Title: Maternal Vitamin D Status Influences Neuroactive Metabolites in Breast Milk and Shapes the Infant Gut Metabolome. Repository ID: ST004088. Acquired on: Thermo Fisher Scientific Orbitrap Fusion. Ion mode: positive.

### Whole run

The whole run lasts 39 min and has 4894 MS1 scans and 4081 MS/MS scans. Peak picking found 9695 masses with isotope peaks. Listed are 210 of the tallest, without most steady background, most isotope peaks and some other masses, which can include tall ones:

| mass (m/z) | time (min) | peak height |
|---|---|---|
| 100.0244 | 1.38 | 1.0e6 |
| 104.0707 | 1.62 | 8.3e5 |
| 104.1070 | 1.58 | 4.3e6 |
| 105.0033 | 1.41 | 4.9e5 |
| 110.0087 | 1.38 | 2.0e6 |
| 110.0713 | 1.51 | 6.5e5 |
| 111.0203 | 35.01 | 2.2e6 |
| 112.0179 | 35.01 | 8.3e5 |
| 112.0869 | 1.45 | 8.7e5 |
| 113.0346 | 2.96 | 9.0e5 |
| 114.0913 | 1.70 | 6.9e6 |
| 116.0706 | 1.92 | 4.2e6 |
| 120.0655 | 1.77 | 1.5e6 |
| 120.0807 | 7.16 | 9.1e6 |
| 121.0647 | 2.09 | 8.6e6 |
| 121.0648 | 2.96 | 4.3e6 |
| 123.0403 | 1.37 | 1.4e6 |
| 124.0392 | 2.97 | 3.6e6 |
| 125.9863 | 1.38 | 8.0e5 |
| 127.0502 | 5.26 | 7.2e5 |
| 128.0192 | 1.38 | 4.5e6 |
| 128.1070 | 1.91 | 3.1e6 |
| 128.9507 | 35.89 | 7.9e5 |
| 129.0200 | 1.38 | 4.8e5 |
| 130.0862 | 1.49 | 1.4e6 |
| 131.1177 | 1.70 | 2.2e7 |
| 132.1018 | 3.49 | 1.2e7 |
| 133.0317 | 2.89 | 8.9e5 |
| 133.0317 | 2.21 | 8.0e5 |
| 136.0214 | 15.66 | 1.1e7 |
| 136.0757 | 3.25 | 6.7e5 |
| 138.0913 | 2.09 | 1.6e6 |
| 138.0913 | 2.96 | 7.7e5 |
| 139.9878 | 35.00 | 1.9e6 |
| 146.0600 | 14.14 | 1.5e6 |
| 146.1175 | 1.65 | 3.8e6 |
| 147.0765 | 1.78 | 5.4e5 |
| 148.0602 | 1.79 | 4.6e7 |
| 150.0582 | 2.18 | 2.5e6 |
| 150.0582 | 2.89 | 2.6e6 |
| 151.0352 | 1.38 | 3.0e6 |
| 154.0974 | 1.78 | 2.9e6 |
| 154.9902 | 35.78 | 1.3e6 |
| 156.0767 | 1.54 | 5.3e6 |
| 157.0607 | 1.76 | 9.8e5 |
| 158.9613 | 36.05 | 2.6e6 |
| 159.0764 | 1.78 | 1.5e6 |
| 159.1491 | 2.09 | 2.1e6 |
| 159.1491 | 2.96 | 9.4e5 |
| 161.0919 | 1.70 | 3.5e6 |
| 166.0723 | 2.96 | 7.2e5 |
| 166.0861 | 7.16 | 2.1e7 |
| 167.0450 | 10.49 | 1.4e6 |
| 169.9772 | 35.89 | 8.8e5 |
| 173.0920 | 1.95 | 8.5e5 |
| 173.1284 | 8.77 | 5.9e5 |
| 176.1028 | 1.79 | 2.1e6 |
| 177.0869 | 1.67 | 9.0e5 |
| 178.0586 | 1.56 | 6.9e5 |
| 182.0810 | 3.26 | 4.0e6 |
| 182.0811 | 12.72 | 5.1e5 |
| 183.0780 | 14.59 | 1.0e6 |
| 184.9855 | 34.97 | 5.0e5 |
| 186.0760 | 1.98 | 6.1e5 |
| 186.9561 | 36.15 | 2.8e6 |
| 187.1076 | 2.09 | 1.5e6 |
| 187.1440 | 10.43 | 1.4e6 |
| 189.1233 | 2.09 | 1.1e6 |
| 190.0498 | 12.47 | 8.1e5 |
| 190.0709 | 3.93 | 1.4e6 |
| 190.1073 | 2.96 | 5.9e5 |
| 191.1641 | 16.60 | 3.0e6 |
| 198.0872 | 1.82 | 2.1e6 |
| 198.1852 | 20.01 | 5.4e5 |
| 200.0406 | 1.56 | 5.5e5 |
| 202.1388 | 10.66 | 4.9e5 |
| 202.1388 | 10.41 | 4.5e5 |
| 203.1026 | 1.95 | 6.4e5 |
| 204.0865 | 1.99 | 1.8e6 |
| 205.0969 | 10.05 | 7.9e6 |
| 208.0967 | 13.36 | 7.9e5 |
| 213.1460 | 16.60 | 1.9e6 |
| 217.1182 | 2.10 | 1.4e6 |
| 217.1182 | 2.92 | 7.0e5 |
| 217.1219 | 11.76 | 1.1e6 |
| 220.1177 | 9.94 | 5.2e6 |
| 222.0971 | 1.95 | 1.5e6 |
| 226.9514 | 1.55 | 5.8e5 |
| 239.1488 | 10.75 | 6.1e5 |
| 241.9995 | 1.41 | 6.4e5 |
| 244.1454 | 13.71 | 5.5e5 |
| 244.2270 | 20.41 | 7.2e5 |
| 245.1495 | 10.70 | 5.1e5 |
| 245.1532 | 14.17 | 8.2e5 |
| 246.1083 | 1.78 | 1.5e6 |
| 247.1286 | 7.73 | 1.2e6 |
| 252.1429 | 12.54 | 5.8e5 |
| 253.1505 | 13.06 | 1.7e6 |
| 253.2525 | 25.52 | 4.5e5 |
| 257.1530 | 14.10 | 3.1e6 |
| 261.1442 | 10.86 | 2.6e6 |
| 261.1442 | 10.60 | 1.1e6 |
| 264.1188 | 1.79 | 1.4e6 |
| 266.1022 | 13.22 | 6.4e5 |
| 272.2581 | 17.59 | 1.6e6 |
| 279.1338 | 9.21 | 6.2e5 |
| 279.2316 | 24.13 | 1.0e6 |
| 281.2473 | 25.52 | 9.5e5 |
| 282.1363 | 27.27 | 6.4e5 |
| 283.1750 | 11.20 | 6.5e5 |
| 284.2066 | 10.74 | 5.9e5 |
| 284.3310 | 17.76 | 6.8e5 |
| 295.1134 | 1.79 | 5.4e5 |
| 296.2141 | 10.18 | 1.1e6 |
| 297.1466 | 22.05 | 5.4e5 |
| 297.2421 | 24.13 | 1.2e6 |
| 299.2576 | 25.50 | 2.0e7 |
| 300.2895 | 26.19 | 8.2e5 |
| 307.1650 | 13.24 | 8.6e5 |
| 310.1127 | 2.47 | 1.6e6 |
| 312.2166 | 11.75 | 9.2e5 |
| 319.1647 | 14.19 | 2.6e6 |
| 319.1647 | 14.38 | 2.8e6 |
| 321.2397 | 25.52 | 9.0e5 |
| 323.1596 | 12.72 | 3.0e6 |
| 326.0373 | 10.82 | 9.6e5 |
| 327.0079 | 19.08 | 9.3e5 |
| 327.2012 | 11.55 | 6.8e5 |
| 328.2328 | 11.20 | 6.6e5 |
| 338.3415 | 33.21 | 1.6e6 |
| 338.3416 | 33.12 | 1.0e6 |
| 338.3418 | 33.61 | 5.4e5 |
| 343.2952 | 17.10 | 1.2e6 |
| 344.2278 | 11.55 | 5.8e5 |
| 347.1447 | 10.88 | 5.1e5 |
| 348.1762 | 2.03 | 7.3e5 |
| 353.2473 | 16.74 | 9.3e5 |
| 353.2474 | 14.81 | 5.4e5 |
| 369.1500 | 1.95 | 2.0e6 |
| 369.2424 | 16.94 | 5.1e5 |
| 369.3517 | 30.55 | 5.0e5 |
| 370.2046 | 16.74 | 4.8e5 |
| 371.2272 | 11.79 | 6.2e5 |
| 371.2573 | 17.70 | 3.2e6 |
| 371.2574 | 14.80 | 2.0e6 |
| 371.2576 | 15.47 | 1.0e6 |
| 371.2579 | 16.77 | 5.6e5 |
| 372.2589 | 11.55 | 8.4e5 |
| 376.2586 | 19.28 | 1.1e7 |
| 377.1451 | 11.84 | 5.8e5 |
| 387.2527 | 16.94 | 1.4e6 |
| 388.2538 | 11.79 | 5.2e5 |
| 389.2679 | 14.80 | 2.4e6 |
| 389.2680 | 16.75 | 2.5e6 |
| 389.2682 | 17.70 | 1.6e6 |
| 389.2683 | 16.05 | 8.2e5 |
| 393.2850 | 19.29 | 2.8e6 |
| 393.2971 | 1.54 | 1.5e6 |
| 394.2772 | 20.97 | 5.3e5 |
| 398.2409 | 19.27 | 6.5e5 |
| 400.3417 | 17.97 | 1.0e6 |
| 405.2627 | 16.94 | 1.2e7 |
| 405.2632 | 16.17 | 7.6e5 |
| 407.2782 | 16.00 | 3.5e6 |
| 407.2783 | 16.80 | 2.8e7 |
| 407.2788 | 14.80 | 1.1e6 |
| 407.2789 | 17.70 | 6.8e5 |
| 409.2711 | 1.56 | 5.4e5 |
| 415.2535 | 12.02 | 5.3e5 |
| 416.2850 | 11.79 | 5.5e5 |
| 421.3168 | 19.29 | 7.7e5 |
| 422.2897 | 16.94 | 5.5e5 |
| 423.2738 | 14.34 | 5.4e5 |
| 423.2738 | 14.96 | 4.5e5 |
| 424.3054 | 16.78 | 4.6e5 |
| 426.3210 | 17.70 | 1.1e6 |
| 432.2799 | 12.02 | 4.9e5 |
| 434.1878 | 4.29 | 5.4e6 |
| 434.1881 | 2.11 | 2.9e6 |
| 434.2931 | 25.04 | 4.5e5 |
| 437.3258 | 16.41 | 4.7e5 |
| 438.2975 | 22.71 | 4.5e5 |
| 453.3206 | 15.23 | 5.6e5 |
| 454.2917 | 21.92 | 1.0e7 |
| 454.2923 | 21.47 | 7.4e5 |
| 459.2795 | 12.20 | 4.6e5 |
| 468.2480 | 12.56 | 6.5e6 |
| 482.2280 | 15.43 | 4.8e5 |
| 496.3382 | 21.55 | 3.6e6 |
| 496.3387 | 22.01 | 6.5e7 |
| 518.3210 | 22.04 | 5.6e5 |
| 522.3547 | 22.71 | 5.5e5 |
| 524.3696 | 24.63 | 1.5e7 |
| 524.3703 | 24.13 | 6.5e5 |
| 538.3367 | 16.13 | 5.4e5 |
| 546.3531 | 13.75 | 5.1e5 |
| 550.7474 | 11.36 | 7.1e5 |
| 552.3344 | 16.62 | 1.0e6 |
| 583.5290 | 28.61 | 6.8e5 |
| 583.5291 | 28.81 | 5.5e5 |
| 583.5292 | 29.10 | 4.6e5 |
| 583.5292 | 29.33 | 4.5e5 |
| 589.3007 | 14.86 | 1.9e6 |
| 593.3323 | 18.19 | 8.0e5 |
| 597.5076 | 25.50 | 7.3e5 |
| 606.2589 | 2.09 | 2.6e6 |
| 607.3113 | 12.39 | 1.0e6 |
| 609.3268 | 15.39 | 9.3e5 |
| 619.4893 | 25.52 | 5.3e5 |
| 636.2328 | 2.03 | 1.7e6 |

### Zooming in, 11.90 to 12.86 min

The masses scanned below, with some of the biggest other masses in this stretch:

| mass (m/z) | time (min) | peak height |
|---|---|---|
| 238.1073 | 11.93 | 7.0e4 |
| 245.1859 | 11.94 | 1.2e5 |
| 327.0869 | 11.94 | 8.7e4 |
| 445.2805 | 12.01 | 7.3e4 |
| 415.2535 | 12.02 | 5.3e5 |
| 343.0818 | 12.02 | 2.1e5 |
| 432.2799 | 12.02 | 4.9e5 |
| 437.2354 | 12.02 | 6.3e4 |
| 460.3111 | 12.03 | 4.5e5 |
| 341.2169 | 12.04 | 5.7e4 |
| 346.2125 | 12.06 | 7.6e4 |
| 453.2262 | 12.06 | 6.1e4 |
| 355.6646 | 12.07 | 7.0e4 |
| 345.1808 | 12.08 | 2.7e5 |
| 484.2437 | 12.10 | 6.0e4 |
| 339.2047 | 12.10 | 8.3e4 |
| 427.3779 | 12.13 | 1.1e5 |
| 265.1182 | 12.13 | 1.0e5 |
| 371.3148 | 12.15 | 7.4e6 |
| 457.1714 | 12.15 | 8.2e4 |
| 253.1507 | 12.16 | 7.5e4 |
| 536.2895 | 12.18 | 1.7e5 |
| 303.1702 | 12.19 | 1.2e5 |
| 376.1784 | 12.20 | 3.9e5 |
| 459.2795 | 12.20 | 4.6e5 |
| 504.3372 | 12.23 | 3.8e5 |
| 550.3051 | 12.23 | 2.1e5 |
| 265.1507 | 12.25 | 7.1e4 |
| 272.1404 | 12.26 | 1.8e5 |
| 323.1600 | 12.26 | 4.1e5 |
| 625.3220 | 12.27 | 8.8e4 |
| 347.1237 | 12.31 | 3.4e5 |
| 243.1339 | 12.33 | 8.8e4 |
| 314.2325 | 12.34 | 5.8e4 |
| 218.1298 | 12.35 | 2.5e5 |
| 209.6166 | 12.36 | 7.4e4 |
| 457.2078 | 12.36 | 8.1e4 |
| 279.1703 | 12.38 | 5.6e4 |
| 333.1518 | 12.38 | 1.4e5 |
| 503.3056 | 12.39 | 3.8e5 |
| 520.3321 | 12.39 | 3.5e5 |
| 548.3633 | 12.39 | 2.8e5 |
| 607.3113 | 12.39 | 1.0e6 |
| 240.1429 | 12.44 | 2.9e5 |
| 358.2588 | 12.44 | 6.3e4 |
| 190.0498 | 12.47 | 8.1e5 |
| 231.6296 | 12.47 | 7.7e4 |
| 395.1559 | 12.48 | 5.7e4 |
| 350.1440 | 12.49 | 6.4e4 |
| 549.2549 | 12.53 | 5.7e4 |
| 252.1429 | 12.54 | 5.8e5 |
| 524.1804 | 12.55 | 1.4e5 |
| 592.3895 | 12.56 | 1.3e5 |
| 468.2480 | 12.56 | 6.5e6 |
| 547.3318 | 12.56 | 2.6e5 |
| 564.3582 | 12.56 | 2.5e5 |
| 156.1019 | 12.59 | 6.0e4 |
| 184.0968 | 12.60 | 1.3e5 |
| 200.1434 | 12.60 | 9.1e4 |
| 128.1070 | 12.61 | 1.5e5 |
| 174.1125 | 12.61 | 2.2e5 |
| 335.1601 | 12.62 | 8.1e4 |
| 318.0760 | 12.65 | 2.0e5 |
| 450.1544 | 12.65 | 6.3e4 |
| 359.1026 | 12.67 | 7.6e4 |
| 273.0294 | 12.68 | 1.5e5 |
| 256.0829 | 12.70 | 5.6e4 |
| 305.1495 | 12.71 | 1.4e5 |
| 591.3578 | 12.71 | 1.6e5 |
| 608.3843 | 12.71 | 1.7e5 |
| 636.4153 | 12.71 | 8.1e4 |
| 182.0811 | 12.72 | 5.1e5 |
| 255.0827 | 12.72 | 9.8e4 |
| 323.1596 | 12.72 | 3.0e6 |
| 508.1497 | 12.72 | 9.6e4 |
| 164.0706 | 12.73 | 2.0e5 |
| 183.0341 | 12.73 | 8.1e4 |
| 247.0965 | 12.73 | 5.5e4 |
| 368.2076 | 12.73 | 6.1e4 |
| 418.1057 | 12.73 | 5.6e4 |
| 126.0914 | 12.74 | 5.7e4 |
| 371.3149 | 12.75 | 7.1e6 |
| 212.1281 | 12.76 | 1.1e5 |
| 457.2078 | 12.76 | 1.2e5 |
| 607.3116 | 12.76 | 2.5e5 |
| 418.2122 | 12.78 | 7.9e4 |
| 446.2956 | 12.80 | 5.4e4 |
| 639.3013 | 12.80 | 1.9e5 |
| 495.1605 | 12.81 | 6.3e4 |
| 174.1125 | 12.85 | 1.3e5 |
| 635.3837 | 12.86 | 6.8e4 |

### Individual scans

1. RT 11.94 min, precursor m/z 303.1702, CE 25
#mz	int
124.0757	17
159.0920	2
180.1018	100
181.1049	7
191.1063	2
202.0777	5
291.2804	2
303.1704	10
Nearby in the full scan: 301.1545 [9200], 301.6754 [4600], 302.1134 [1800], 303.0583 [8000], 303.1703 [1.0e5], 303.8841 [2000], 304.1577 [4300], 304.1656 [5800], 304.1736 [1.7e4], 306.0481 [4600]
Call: Tentative composition C17H23N2O3+.
Peak formulas, by exact mass:
124.0757 C7H10NO+
180.1018 C10H14NO2+
303.1704 precursor

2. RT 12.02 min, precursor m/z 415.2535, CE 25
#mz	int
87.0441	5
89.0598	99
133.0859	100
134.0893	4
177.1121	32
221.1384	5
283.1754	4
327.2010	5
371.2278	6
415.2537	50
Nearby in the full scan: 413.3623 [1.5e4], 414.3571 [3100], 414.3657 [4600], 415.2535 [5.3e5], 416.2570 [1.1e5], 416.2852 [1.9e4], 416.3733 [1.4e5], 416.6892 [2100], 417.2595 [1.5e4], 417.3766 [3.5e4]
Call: C18H38O10, seen as [M+H]+. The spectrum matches Nonaethylene glycol, OCCOCCOCCOCCOCCOCCOCCOCCOCCO (MSI level 2).
Peak formulas, by exact mass:
87.0441 C4H7O2+
89.0598 C4H9O2+ (*CCOCCO)
133.0859 C6H13O3+ (*CCOCCOCCO)
177.1121 C8H17O4+ (*CCOCCOCCOCCO)
221.1384 C10H21O5+ (*CCOCCOCCOCCOCCO)
283.1754 C12H27O7+ (*OCCOCCOCCOCCOCCOCCO)
327.2010 C14H31O8+ (*OCCOCCOCCOCCOCCOCCOCCO)
371.2278 C16H35O9+ loss of C2H4O
415.2537 precursor

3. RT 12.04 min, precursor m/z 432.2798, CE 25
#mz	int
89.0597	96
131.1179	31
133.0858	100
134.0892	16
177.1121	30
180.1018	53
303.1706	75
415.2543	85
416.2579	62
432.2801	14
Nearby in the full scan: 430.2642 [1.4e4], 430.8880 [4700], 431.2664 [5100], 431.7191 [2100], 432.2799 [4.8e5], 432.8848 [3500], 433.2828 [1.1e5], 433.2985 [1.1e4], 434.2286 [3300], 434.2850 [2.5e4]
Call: Elutes with scan 2, and the two masses fit one molecule, C18H38O10, as [M+H]+ there and [M+NH4]+ here. The ion is then C18H42NO10+.
Peak formulas, by exact mass:
89.0597 C4H9O2+
133.0858 C6H13O3+
177.1121 C8H17O4+
180.1018 C10H14NO2+
415.2543 C18H39O10+ loss of NH3
432.2801 precursor

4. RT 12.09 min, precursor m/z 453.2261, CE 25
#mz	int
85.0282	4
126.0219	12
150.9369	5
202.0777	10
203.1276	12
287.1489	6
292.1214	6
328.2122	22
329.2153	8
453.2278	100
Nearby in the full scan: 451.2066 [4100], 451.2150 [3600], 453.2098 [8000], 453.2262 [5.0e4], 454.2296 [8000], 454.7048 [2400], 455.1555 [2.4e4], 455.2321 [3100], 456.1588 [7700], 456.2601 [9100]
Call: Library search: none. Tentative formulas, best first: C19H37N2O8S+ 0.14; C21H34N4O5P+ 0.08. Small ions: 85.0282 C4H5O2+.

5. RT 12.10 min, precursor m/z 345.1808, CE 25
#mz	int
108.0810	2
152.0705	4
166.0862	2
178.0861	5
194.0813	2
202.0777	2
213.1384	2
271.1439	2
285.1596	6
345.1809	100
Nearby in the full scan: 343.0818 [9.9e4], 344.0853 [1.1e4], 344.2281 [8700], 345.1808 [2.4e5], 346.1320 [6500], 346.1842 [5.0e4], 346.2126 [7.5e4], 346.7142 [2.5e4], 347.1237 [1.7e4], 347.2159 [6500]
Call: Tentative composition C19H25N2O4+.
Peak formulas, by exact mass:
108.0810 C7H10N+
152.0705 C8H10NO2+
166.0862 C9H12NO2+
178.0861 C10H12NO2+
194.0813 C10H12NO3+
213.1384 C14H17N2+
271.1439 C16H19N2O2+ loss of C3H6O2
285.1596 C17H21N2O2+ loss of C2H4O2
345.1809 precursor

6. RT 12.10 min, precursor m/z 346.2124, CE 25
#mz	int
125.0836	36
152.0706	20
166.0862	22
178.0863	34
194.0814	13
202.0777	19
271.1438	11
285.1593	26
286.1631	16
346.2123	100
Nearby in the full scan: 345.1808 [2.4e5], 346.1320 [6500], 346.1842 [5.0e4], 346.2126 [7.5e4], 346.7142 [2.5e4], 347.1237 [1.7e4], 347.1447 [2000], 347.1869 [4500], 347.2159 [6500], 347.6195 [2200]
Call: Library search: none. Tentative formulas, best first: C19H28N3O3+ 0.74. Top candidate: [M+H]+ of C19H27N3O3. If C19H28N3O3+: peaks explained: 285.1593 C17H21N2O2+, 271.1438 C16H19N2O2+, 194.0814 C10H12NO3+, 178.0863 C10H12NO2+, 166.0862 C9H12NO2+, 152.0706 C8H10NO2+. The spectrum may be mixed.

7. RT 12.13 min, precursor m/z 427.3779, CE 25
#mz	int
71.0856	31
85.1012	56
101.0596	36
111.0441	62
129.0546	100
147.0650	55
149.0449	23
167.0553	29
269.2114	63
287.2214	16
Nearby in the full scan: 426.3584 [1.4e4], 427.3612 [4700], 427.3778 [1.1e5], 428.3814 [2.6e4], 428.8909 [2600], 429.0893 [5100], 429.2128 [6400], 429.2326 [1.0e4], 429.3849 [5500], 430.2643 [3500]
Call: Ion C26H51O4+, likely [M+H]+ of C26H50O4; structure open. Likely class: Fatty Acyls.
Possible structures for C26H50O4 [M+H]+ (probability):
bis(8-methylnonyl) hexanedioate, CC(C)CCCCCCCOC(=O)CCCCC(=O)OCCCCCCCC(C)C 0.21
didecyl hexanedioate, CCCCCCCCCCOC(=O)CCCCC(=O)OCCCCCCCCCC 0.05
CC(C)CCCC(C)CCOC(=O)CCCCC(=O)OCCC(C)CCCC(C)C (in silico) 0.04
bis(5-methyl-2-propan-2-ylhexyl) hexanedioate, CC(C)CCC(COC(=O)CCCCC(=O)OCC(CCC(C)C)C(C)C)C(C)C 0.04
bis(2-ethyloctyl) hexanedioate, CCCCCCC(CC)COC(=O)CCCCC(=O)OCC(CC)CCCCCC 0.04
other 0.62
Peak formulas, by exact mass:
71.0856 C5H11+
85.1012 C6H13+
101.0596 C5H9O2+
111.0441 C6H7O2+
129.0546 C6H9O3+
147.0650 C6H11O4+
269.2114 C16H29O3+
287.2214 C16H31O4+

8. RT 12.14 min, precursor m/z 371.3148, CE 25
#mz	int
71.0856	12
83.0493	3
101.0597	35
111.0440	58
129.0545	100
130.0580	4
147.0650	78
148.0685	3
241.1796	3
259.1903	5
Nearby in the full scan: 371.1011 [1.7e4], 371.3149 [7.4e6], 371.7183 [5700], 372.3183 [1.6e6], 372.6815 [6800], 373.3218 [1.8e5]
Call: Putatively Di(2-ethylhexyl) adipate (C22H42O4, [M+H]+): CCCCC(CC)COC(=O)CCCCC(=O)OCC(CC)CCCC A positional isomer or stereoisomer could give the same spectrum.
Peak formulas, by exact mass:
71.0856 C5H11+
83.0493 C5H7O+
101.0597 C5H9O2+
111.0440 C6H7O2+
129.0545 C6H9O3+
147.0650 C6H11O4+
241.1796 C14H25O3+ (*C(=O)CCCCC(=O)OCC(CC)CCCC)
259.1903 C14H27O4+ (*OC(=O)CCCCC(=O)OCC(CC)CCCC)

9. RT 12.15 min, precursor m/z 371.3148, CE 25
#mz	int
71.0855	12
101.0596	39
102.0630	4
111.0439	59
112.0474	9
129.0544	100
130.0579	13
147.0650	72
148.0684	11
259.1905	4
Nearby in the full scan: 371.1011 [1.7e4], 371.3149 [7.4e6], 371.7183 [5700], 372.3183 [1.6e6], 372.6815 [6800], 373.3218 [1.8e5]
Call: Level 2: Di(2-ethylhexyl) adipate | C22H42O4 | [M+H]+ | CCCCC(CC)COC(=O)CCCCC(=O)OCC(CC)CCCC.
Peak formulas, by exact mass:
71.0855 C5H11+
101.0596 C5H9O2+
111.0439 C6H7O2+
129.0544 C6H9O3+
147.0650 C6H11O4+
259.1905 C14H27O4+ (*OC(=O)CCCCC(=O)OCC(CC)CCCC)

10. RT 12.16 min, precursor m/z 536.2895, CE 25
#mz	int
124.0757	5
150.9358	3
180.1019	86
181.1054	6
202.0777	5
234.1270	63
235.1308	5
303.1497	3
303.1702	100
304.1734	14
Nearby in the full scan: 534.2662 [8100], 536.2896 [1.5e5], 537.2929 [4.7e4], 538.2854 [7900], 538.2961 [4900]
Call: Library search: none. Formula: undetermined.

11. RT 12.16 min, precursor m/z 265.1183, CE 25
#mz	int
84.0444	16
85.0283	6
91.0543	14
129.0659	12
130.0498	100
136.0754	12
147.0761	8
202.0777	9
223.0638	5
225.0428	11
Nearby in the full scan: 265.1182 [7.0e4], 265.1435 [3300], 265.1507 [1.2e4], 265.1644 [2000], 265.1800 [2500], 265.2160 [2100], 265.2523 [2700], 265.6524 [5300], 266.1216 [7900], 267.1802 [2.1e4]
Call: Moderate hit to Phenylacetylglutamine, NC(=O)CCC(NC(=O)Cc1ccccc1)C(=O)O; C13H16N2O4 as [M+H]+. The formula is firmer than the structure.
Peak formulas, by exact mass:
84.0444 C4H6NO+
91.0543 C7H7+
129.0659 C5H9N2O2+
130.0498 C5H8NO3+
136.0754 C8H10NO+
147.0761 C5H11N2O3+

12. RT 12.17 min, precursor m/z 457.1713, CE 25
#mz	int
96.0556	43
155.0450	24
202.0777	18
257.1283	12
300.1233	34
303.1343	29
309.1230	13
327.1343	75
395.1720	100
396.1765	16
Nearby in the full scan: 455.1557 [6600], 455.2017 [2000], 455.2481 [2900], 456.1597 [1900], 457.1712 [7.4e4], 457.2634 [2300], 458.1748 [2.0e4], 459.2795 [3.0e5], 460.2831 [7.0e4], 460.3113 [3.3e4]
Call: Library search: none. Tentative formulas, best first: C22H25N4O7+ 0.72. Top candidate: [M+H]+ of C22H24N4O7. If C22H25N4O7+: assigned ions: 395.1720 C21H23N4O4+, 327.1343 C18H19N2O4+, 309.1230 C18H17N2O3+, 303.1343 C16H19N2O4+, 300.1233 C17H18NO4+, 257.1283 C15H17N2O2+, 155.0450 C6H7N2O3+, 96.0556 C4H6N3+.

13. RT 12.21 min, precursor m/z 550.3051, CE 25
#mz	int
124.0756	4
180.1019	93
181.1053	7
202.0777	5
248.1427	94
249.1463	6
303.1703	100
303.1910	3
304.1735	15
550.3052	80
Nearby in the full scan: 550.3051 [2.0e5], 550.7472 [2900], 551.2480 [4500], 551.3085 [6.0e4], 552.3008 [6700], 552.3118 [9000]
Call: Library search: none. Formula: undetermined.

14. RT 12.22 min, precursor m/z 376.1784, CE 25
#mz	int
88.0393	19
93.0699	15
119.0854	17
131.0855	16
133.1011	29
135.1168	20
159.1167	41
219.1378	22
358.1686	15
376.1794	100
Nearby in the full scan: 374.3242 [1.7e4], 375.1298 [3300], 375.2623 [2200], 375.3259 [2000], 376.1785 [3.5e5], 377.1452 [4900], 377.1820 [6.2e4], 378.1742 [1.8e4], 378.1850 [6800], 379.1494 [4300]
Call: Tentative composition C17H30NO6S+.
Peak formulas, by exact mass:
88.0393 C3H6NO2+
93.0699 C7H9+
119.0854 C9H11+
131.0855 C10H11+
133.1011 C10H13+
135.1168 C10H15+
159.1167 C12H15+
219.1378 C14H19O2+
358.1686 C17H28NO5S+ loss of H2O
376.1794 precursor

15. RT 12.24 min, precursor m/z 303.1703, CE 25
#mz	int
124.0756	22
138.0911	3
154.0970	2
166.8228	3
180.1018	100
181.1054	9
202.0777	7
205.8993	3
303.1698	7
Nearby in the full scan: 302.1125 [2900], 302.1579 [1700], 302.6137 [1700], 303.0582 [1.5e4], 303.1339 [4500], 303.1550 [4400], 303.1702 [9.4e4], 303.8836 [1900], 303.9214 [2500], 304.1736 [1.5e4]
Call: Tentative composition C17H23N2O3+.
Peak formulas, by exact mass:
124.0756 C7H10NO+
180.1018 C10H14NO2+
303.1698 precursor

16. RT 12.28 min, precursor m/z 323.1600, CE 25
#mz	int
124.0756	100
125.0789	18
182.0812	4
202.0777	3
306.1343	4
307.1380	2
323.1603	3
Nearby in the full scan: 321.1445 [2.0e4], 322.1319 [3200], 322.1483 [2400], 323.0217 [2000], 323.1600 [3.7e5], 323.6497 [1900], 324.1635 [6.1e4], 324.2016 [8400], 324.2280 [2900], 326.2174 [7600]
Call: Ion formula C16H23N2O5+; adduct and structure open.
Peak formulas, by exact mass:
124.0756 C7H10NO+
323.1603 precursor

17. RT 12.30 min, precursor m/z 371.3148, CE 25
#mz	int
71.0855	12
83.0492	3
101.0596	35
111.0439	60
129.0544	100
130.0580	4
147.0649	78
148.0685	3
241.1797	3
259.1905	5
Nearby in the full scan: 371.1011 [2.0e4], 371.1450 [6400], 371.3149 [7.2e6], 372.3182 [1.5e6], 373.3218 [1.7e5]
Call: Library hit: Di(2-ethylhexyl) adipate; C22H42O4; [M+H]+; CCCCC(CC)COC(=O)CCCCC(=O)OCC(CC)CCCC. Class: Lipids and lipid-like molecules / Fatty Acyls.
Peak formulas, by exact mass:
71.0855 C5H11+
83.0492 C5H7O+
101.0596 C5H9O2+
111.0439 C6H7O2+
129.0544 C6H9O3+
147.0649 C6H11O4+
241.1797 C14H25O3+ (*C(=O)CCCCC(=O)OCC(CC)CCCC)
259.1905 C14H27O4+ (*OC(=O)CCCCC(=O)OCC(CC)CCCC)

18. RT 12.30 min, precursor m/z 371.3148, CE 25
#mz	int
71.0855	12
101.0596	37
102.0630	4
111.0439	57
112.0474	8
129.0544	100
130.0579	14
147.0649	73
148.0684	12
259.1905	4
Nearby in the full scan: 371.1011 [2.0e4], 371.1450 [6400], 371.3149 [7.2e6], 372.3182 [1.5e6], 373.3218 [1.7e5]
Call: Putatively Di(2-ethylhexyl) adipate (C22H42O4, [M+H]+): CCCCC(CC)COC(=O)CCCCC(=O)OCC(CC)CCCC No standard was run, so an isomer is possible.
Peak formulas, by exact mass:
71.0855 C5H11+
101.0596 C5H9O2+
111.0439 C6H7O2+
129.0544 C6H9O3+
147.0649 C6H11O4+
259.1905 C14H27O4+ (*OC(=O)CCCCC(=O)OCC(CC)CCCC)

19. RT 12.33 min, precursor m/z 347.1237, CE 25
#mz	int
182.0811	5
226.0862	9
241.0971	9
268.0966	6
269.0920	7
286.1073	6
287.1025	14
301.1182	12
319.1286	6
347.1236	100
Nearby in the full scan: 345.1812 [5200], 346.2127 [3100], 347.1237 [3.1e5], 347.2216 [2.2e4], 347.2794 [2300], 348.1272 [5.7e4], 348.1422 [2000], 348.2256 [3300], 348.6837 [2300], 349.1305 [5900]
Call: Ion C17H19N2O6+, likely [M+H]+ of C17H18N2O6; structure open.
Peak formulas, by exact mass:
182.0811 C9H12NO3+
226.0862 C14H12NO2+
241.0971 C14H13N2O2+
268.0966 C16H14NO3+ loss of CH5NO3
269.0920 C15H13N2O3+ loss of C2H6O3
286.1073 C16H16NO4+ loss of CH3NO2
287.1025 C15H15N2O4+ loss of C2H4O2
301.1182 C16H17N2O4+ loss of CH2O2
319.1286 C16H19N2O5+ loss of CO
347.1236 precursor

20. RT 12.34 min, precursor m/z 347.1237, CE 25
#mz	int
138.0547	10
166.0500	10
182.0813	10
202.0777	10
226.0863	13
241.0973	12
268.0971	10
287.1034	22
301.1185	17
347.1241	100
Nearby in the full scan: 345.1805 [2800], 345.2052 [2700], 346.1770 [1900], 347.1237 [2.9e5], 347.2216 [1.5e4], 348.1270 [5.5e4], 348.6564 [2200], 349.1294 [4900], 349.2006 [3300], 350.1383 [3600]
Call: Tentative composition C17H19N2O6+.
Peak formulas, by exact mass:
138.0547 C7H8NO2+
166.0500 C8H8NO3+
182.0813 C9H12NO3+
226.0863 C14H12NO2+
241.0973 C14H13N2O2+
268.0971 C16H14NO3+ loss of CH5NO3
287.1034 C15H15N2O4+ loss of C2H4O2
301.1185 C16H17N2O4+ loss of CH2O2
347.1241 precursor

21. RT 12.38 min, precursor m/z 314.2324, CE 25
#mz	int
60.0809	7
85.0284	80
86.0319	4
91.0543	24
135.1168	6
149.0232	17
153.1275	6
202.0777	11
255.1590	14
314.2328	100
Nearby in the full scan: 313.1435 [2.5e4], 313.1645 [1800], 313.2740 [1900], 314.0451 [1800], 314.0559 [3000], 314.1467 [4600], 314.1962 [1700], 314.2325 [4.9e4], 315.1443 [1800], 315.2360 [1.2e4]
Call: [M+H]+ of CAR 10:1, C17H31NO4 (rule-based lipid annotation).
Peak formulas, by exact mass:
60.0809 C3H10N+
85.0284 C4H5O2+
91.0543 C7H7+
135.1168 C10H15+
153.1275 C10H17O+
255.1590 C14H23O4+ loss of C3H9N
314.2328 precursor

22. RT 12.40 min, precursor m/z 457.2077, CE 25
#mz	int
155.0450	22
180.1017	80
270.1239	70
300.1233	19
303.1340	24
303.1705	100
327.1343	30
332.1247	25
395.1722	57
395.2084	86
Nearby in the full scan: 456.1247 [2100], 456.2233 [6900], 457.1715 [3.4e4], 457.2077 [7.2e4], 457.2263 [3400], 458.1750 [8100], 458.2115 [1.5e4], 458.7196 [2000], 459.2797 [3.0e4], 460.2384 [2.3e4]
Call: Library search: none. Tentative formulas, best first: C23H29N4O6+ 0.76. Top candidate: [M+H]+ of C23H28N4O6. If C23H29N4O6+: fragments: 395.2084 C22H27N4O3+, 395.1722 C21H23N4O4+, 332.1247 C16H18N3O5+, 327.1343 C18H19N2O4+, 303.1705 C17H23N2O3+, 303.1340 C16H19N2O4+, 300.1233 C17H18NO4+, 270.1239 C15H16N3O2+, 180.1017 C10H14NO2+, 155.0450 C6H7N2O3+.

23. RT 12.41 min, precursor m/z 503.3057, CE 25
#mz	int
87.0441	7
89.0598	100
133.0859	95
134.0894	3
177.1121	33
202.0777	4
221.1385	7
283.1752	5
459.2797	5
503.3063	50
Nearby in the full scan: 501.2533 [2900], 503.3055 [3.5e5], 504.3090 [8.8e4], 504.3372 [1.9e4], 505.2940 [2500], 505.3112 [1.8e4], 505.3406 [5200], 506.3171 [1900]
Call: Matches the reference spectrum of undecaethylene glycol. Formula C22H46O12, ion [M+H]+, structure OCCOCCOCCOCCOCCOCCOCCOCCOCCOCCOCCO.
Peak formulas, by exact mass:
87.0441 C4H7O2+
89.0598 C4H9O2+ (*CCOCCO)
133.0859 C6H13O3+ (*CCOCCOCCO)
177.1121 C8H17O4+ (*CCOCCOCCOCCO)
221.1385 C10H21O5+ (*CCOCCOCCOCCOCCO)
283.1752 C12H27O7+ (*OCCOCCOCCOCCOCCOCCO)
503.3063 precursor

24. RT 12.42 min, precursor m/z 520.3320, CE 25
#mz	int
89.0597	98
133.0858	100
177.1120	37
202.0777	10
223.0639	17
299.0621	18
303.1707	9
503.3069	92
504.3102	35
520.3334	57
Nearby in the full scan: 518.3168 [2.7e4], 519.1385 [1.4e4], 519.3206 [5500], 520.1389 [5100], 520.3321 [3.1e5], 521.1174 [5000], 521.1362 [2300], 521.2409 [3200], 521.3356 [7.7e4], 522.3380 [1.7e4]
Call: Comes out with scan 23, and the two masses fit one molecule, C22H46O12, as [M+H]+ there and [M+NH4]+ here. C22H46O12, [M+NH4]+: undecaethylene glycol or an isomer (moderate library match). OCCOCCOCCOCCOCCOCCOCCOCCOCCOCCOCCO.
Peak formulas, by exact mass:
89.0597 C4H9O2+
133.0858 C6H13O3+
177.1120 C8H17O4+
503.3069 C22H47O12+ loss of NH3
520.3334 precursor

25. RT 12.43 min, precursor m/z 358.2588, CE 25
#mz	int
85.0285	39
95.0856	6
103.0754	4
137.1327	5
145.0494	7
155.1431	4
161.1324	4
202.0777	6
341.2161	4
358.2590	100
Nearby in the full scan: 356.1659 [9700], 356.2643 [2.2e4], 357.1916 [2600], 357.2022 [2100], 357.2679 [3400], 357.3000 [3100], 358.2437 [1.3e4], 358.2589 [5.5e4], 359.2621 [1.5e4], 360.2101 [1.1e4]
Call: Level 3: CAR 12:1;O | C19H35NO5 | [M+H]+.
Peak formulas, by exact mass:
85.0285 C4H5O2+
95.0856 C7H11+
103.0754 C5H11O2+
137.1327 C10H17+
145.0494 C6H9O4+
155.1431 C10H19O+
161.1324 C12H17+
358.2590 precursor

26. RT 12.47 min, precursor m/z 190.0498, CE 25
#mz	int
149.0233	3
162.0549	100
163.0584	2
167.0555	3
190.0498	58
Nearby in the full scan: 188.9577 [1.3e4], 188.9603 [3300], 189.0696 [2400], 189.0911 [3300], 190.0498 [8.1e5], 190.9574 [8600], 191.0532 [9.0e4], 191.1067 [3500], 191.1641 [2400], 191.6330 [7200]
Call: Ion C10H8NO3+, likely [M+H]+ of C10H7NO3; structure open.
Possible structures for C10H7NO3 [M+H]+ (probability):
Kynurenic acid, O=C(O)c1cc(=O)c2ccccc2[nH]1 0.44
other 0.56
Peak formulas, by exact mass:
162.0549 C9H8NO2+ loss of CO
190.0498 precursor

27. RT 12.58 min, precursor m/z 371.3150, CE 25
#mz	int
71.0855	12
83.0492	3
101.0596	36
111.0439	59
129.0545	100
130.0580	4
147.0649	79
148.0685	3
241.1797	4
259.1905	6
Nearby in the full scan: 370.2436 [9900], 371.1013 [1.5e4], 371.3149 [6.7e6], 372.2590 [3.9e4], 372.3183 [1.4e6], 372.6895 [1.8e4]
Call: Neutral formula C22H42O4 ([M+H]+); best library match Di(2-ethylhexyl) adipate, SMILES CCCCC(CC)COC(=O)CCCCC(=O)OCC(CC)CCCC.
Peak formulas, by exact mass:
71.0855 C5H11+
83.0492 C5H7O+
101.0596 C5H9O2+
111.0439 C6H7O2+
129.0545 C6H9O3+
147.0649 C6H11O4+
241.1797 C14H25O3+ (*C(=O)CCCCC(=O)OCC(CC)CCCC)
259.1905 C14H27O4+ (*OC(=O)CCCCC(=O)OCC(CC)CCCC)

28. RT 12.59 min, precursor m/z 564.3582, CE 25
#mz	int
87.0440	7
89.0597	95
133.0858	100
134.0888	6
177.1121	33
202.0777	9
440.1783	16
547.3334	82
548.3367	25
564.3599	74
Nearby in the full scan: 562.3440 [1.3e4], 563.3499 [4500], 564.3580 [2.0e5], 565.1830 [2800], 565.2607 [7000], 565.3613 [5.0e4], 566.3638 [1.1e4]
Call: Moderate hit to dodecaethylene glycol, OCCOCCOCCOCCOCCOCCOCCOCCOCCOCCOCCOCCO; C24H50O13 as [M+NH4]+. The formula is firmer than the structure. Class: Organic oxygen compounds > Organooxygen compounds.
Peak formulas, by exact mass:
87.0440 C4H7O2+
89.0597 C4H9O2+
133.0858 C6H13O3+
177.1121 C8H17O4+
547.3334 C24H51O13+ loss of NH3
564.3599 precursor

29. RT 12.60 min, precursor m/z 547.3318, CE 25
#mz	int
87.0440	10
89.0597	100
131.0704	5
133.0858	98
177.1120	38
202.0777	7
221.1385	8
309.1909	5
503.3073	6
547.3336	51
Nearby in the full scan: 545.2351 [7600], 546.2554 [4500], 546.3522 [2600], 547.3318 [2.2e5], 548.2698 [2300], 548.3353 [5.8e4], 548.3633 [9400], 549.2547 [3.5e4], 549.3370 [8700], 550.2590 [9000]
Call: Appears at about the same time as scan 28, and together they fit one molecule, C24H50O13, as [M+NH4]+ there and [M+H]+ here. That would make the ion C24H51O13+.
Peak formulas, by exact mass:
87.0440 C4H7O2+
89.0597 C4H9O2+
131.0704 C6H11O3+
133.0858 C6H13O3+
177.1120 C8H17O4+
221.1385 C10H21O5+
309.1909 C14H29O7+
503.3073 C22H47O12+ loss of C2H4O
547.3336 precursor

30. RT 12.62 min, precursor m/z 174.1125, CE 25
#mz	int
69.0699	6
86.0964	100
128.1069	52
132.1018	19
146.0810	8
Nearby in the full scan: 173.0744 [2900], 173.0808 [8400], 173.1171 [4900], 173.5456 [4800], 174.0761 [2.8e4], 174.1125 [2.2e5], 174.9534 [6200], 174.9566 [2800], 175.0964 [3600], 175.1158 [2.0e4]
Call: [M+H]+ of C8H15NO3; a weak lead is N-acetyl-l-leucine, CC(=O)NC(CC(C)C)C(=O)O or something close to it. Likely class: Carboxylic acids and derivatives.
Peak formulas, by exact mass:
69.0699 C5H9+
86.0964 C5H12N+ loss of C3H4O3
128.1069 C7H14NO+ loss of CH2O2
132.1018 C6H14NO2+ loss of C2H2O
146.0810 C6H12NO3+ loss of C2H4

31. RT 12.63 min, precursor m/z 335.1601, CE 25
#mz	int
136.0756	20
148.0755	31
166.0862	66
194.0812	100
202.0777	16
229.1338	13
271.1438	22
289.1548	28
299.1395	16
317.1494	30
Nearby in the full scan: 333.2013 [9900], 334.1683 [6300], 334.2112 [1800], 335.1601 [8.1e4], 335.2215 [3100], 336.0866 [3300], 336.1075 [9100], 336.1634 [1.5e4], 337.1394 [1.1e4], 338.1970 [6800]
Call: Ion formula C17H23N2O5+; adduct and structure open.
Peak formulas, by exact mass:
136.0756 C8H10NO+
148.0755 C9H10NO+
166.0862 C9H12NO2+
194.0812 C10H12NO3+
229.1338 C14H17N2O+
271.1438 C16H19N2O2+ loss of CH2O2 + H2O
289.1548 C16H21N2O3+ loss of CH2O2
299.1395 C17H19N2O3+ loss of 2 H2O
317.1494 C17H21N2O4+ loss of H2O

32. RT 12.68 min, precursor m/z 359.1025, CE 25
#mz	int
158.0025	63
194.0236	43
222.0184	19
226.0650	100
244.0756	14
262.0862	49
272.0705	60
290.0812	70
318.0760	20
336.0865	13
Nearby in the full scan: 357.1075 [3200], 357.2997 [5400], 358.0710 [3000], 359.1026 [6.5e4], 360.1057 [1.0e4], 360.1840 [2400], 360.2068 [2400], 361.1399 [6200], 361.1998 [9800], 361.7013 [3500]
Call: Reads as iron adduct ion (FeC14H25NO6+).

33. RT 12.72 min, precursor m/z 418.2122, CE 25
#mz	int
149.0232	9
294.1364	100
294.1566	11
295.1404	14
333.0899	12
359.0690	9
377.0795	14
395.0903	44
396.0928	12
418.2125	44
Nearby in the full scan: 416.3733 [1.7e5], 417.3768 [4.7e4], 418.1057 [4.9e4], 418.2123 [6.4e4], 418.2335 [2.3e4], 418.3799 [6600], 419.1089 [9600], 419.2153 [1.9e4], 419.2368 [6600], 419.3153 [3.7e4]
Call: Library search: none. Formula: undetermined. The spectrum may be mixed.

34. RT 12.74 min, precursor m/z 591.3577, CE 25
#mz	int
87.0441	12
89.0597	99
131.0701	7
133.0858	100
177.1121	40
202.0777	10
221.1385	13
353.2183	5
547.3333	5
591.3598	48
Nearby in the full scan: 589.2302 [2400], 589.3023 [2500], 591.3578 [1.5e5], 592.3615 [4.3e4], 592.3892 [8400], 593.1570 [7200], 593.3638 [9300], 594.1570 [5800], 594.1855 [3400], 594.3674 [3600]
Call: Formula C26H54O14, ion [M+H]+. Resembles HO-PEG13-OH (OCCOCCOCCOCCOCCOCCOCCOCCOCCOCCOCCOCCOCCO) but not peak for peak; possibly an isomer.
Peak formulas, by exact mass:
87.0441 C4H7O2+
89.0597 C4H9O2+
131.0701 C6H11O3+
133.0858 C6H13O3+
177.1121 C8H17O4+
221.1385 C10H21O5+
591.3598 precursor

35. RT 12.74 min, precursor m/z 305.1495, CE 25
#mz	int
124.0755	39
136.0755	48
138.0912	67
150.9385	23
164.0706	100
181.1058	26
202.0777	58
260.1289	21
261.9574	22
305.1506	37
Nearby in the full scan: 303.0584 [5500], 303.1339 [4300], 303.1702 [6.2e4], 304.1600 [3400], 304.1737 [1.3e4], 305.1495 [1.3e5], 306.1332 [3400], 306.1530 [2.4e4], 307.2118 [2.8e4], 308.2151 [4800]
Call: Tentative composition C16H21N2O4+.
Peak formulas, by exact mass:
124.0755 C7H10NO+
136.0755 C8H10NO+
138.0912 C8H12NO+
164.0706 C9H10NO2+
260.1289 C15H18NO3+ loss of CH3NO
305.1506 precursor

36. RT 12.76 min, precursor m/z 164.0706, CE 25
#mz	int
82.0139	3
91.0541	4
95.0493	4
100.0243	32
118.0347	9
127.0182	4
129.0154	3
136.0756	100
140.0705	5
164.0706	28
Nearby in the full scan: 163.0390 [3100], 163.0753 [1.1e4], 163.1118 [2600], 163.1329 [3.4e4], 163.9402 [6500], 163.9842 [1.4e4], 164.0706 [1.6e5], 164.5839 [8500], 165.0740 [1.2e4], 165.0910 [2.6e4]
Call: Comes out with scan 35, whose fragments include this mass, so it may be a piece broken off in the ion source. Without that clue: Ion formula C9H10NO2+; adduct and structure open.
Peak formulas, by exact mass:
91.0541 C7H7+ loss of C2H3NO2
95.0493 C6H7O+ loss of C3H3NO
136.0756 C8H10NO+ loss of CO
164.0706 precursor

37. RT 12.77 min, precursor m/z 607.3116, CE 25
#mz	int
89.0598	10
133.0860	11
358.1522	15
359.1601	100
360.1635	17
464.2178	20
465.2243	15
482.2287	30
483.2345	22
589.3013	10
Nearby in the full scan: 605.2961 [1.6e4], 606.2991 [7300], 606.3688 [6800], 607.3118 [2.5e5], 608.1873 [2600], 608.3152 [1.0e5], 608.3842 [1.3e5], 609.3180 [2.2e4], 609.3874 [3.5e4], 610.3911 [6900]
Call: Ion C33H43N4O7+, likely [M+H]+ of C33H42N4O7; structure open. Likely class: Tetrapyrroles and derivatives.
Peak formulas, by exact mass:
358.1522 C19H22N2O5+•
359.1601 C19H23N2O5+
464.2178 C26H30N3O5+
465.2243 C26H31N3O5+•
482.2287 C26H32N3O6+
483.2345 C26H33N3O6+•
589.3013 C33H41N4O6+ loss of H2O

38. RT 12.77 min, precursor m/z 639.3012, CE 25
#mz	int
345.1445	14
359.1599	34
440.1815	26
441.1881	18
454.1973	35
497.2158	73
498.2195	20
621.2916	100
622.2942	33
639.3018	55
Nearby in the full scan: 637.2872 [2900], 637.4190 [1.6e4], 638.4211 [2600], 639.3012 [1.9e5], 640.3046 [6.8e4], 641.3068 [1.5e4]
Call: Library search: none. Tentative formulas, best first: C33H43N4O9+ 0.21. Neutral losses: H2O to 621.2916.

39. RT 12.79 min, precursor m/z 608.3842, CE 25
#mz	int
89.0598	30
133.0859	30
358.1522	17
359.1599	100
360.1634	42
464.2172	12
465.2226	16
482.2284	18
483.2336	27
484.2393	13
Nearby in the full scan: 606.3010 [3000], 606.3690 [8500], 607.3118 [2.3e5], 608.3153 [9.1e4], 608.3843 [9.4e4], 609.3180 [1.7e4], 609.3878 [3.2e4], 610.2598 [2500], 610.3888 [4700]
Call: Appears at about the same time as scan 34, and together they fit one molecule, C26H54O14, as [M+H]+ there and [M+NH4]+ here. That would make the ion C26H58NO14+.

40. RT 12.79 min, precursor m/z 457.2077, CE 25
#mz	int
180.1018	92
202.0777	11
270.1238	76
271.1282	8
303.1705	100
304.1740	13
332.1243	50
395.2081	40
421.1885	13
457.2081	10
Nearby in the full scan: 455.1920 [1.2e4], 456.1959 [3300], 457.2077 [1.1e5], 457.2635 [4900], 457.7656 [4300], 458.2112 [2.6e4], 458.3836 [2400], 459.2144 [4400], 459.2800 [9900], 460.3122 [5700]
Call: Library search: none. Tentative formulas, best first: C23H29N4O6+ 0.63. Top candidate: [M+H]+ of C23H28N4O6. If C23H29N4O6+: peaks explained: 395.2081 C22H27N4O3+, 332.1243 C16H18N3O5+, 303.1705 C17H23N2O3+, 270.1238 C15H16N3O2+, 180.1018 C10H14NO2+.

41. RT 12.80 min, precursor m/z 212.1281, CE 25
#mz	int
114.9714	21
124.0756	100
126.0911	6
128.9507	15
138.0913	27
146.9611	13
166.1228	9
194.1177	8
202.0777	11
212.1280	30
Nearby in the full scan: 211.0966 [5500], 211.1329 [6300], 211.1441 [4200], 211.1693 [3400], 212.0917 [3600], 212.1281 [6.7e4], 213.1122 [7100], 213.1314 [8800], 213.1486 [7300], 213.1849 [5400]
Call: Ion formula C11H18NO3+; adduct and structure open.
Peak formulas, by exact mass:
124.0756 C7H10NO+ loss of C4H8O2
126.0911 C7H12NO+ loss of C4H6O2
138.0913 C8H12NO+ loss of C3H6O2
166.1228 C10H16NO+ loss of CH2O2
194.1177 C11H16NO2+ loss of H2O
212.1280 precursor

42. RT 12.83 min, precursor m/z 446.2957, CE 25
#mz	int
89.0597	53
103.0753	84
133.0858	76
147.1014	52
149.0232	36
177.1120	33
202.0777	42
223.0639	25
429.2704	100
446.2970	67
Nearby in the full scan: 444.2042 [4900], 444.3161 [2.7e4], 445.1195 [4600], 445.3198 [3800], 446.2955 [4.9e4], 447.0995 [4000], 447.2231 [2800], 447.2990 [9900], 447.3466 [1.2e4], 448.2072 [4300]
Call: Tentatively nonaethylene glycol monomethyl ether, COCCOCCOCCOCCOCCOCCOCCOCCOCCO (C19H40O10, [M+NH4]+). Likely class: Organooxygen compounds.
Possible structures for C19H40O10 [M+NH4]+ (probability):
nonaethylene glycol monomethyl ether, COCCOCCOCCOCCOCCOCCOCCOCCOCCO 0.69
other 0.31
Peak formulas, by exact mass:
89.0597 C4H9O2+
103.0753 C5H11O2+
133.0858 C6H13O3+
147.1014 C7H15O3+
149.0232 C8H5O3+
177.1120 C8H17O4+
429.2704 C19H41O10+ loss of NH3
446.2970 precursor

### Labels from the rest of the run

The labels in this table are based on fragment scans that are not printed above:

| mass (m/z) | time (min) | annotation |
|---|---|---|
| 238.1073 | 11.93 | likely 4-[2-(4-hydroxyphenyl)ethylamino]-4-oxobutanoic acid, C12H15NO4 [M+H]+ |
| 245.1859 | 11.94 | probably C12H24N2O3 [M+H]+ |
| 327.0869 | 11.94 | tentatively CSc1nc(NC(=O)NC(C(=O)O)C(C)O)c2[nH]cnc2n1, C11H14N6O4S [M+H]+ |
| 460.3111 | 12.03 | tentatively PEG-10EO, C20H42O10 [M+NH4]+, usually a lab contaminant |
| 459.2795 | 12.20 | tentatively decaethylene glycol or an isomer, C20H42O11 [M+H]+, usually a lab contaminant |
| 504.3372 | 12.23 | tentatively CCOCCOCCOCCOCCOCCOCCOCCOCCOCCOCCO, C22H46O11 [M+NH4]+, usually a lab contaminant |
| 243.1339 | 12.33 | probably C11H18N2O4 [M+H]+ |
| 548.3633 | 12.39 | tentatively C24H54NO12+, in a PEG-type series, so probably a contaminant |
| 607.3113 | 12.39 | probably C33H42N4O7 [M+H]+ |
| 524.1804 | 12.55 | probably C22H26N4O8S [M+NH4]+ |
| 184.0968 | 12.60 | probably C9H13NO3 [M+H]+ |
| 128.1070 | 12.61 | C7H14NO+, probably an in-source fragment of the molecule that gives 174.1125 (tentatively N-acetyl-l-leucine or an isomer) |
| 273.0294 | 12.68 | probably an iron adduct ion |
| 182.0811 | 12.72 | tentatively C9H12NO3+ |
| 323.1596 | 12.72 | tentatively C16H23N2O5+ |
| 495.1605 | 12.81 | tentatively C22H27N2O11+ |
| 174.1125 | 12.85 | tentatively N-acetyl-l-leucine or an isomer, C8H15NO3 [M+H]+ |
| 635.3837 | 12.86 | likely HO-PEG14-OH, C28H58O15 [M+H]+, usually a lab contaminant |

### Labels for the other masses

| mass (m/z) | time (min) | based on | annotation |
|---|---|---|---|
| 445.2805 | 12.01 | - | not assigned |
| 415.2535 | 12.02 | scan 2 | putatively Nonaethylene glycol, C18H38O10 [M+H]+, usually a lab contaminant |
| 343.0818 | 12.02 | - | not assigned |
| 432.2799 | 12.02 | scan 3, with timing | probably [M+NH4]+ of the molecule that gives 415.2535 (putatively Nonaethylene glycol), usually a lab contaminant |
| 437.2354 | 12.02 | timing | probably [M+Na]+ of the molecule that gives 415.2535 (putatively Nonaethylene glycol), usually a lab contaminant |
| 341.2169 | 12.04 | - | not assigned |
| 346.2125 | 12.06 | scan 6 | not assigned |
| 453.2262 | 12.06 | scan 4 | not assigned |
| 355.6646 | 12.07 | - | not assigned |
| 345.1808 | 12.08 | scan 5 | tentatively C19H25N2O4+ |
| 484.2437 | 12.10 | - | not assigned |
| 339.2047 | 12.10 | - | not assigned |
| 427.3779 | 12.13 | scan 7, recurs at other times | probably C26H50O4 [M+H]+ (perhaps background, or a peak's tail) |
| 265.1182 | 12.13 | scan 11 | tentatively Phenylacetylglutamine or an isomer, C13H16N2O4 [M+H]+ |
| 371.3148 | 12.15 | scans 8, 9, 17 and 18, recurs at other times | putatively Di(2-ethylhexyl) adipate, C22H42O4 [M+H]+, usually a lab contaminant (perhaps background, or a peak's tail) |
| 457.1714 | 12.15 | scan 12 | not assigned |
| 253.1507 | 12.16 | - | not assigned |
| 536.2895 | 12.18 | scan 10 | not assigned |
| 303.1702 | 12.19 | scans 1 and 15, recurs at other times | tentatively C17H23N2O3+ (perhaps background, or a peak's tail) |
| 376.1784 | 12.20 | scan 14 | tentatively C17H30NO6S+ |
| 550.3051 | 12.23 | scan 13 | not assigned |
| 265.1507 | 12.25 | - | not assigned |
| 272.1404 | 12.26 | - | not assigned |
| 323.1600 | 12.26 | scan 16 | C16H23N2O5+ |
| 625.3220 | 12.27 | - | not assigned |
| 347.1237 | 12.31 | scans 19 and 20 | probably C17H18N2O6 [M+H]+ |
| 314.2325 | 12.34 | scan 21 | CAR 10:1, C17H31NO4 [M+H]+ |
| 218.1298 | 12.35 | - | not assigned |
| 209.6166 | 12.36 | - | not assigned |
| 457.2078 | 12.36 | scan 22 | not assigned |
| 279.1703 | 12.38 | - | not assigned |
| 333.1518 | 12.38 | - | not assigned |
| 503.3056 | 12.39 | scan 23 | putatively undecaethylene glycol, C22H46O12 [M+H]+, usually a lab contaminant |
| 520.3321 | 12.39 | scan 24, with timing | probably [M+NH4]+ of the molecule that gives 503.3056 (putatively undecaethylene glycol), usually a lab contaminant |
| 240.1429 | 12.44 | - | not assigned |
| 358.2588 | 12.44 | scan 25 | CAR 12:1;O, C19H35NO5 [M+H]+ |
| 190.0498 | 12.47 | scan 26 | probably C10H7NO3 [M+H]+ |
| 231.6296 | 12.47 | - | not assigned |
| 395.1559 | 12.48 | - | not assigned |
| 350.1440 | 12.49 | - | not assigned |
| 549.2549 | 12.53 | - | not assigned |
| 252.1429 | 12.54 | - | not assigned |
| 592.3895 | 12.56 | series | likely an ethoxylated polymer, one of a series with steps of C2H4O |
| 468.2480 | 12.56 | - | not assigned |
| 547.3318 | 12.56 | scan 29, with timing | probably [M+H]+ of the molecule that gives 564.3582 (tentatively dodecaethylene glycol or an isomer), usually a lab contaminant |
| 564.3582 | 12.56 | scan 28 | tentatively dodecaethylene glycol or an isomer, C24H50O13 [M+NH4]+, usually a lab contaminant |
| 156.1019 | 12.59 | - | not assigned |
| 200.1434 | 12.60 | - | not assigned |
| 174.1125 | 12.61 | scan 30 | tentatively N-acetyl-l-leucine or an isomer, C8H15NO3 [M+H]+ |
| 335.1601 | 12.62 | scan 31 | C17H23N2O5+ |
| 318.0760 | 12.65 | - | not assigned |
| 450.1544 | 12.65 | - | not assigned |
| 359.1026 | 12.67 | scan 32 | probably an iron adduct ion |
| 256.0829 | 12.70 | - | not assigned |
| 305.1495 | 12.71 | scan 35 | tentatively C16H21N2O4+ |
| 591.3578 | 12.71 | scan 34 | tentatively HO-PEG13-OH or an isomer, C26H54O14 [M+H]+, usually a lab contaminant |
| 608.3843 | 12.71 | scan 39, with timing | probably [M+NH4]+ of the molecule that gives 591.3578 (tentatively HO-PEG13-OH or an isomer), usually a lab contaminant |
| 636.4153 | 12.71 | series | likely an ethoxylated polymer, one of a series with steps of C2H4O |
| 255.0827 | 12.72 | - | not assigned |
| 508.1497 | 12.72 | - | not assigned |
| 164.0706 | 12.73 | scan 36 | C9H10NO2+ |
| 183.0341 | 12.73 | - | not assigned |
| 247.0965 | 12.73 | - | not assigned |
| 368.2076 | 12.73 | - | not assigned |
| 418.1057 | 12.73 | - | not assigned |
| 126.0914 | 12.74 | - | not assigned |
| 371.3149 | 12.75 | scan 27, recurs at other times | putatively Di(2-ethylhexyl) adipate, C22H42O4 [M+H]+, usually a lab contaminant (perhaps background, or a peak's tail) |
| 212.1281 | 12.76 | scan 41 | C11H18NO3+ |
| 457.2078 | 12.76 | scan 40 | not assigned |
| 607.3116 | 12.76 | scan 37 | probably C33H42N4O7 [M+H]+ |
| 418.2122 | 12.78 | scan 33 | not assigned |
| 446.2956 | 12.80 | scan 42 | tentatively nonaethylene glycol monomethyl ether, C19H40O10 [M+NH4]+, usually a lab contaminant |
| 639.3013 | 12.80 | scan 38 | not assigned |

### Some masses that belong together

- At 12.02 min, 3 masses probably come from one molecule, putatively Nonaethylene glycol (C18H38O10), usually a lab contaminant: 415.2535 [M+H]+, 437.2354 [M+Na]+ and 432.2799 [M+NH4]+.
- At 12.39 min, 2 masses probably come from one molecule, putatively undecaethylene glycol (C22H46O12), usually a lab contaminant: 503.3056 [M+H]+ and 520.3321 [M+NH4]+.
- At 12.56 min, 2 masses probably come from one molecule, tentatively dodecaethylene glycol or an isomer (C24H50O13), usually a lab contaminant: 564.3582 [M+NH4]+ and 547.3318 [M+H]+.
- At 12.61 min, 2 masses probably come from one molecule, tentatively N-acetyl-l-leucine or an isomer (C8H15NO3): 174.1125 [M+H]+ and 128.1070 fragment.
- At 12.71 min, 2 masses probably come from one molecule, tentatively HO-PEG13-OH or an isomer (C26H54O14), usually a lab contaminant: 591.3578 [M+H]+ and 608.3843 [M+NH4]+.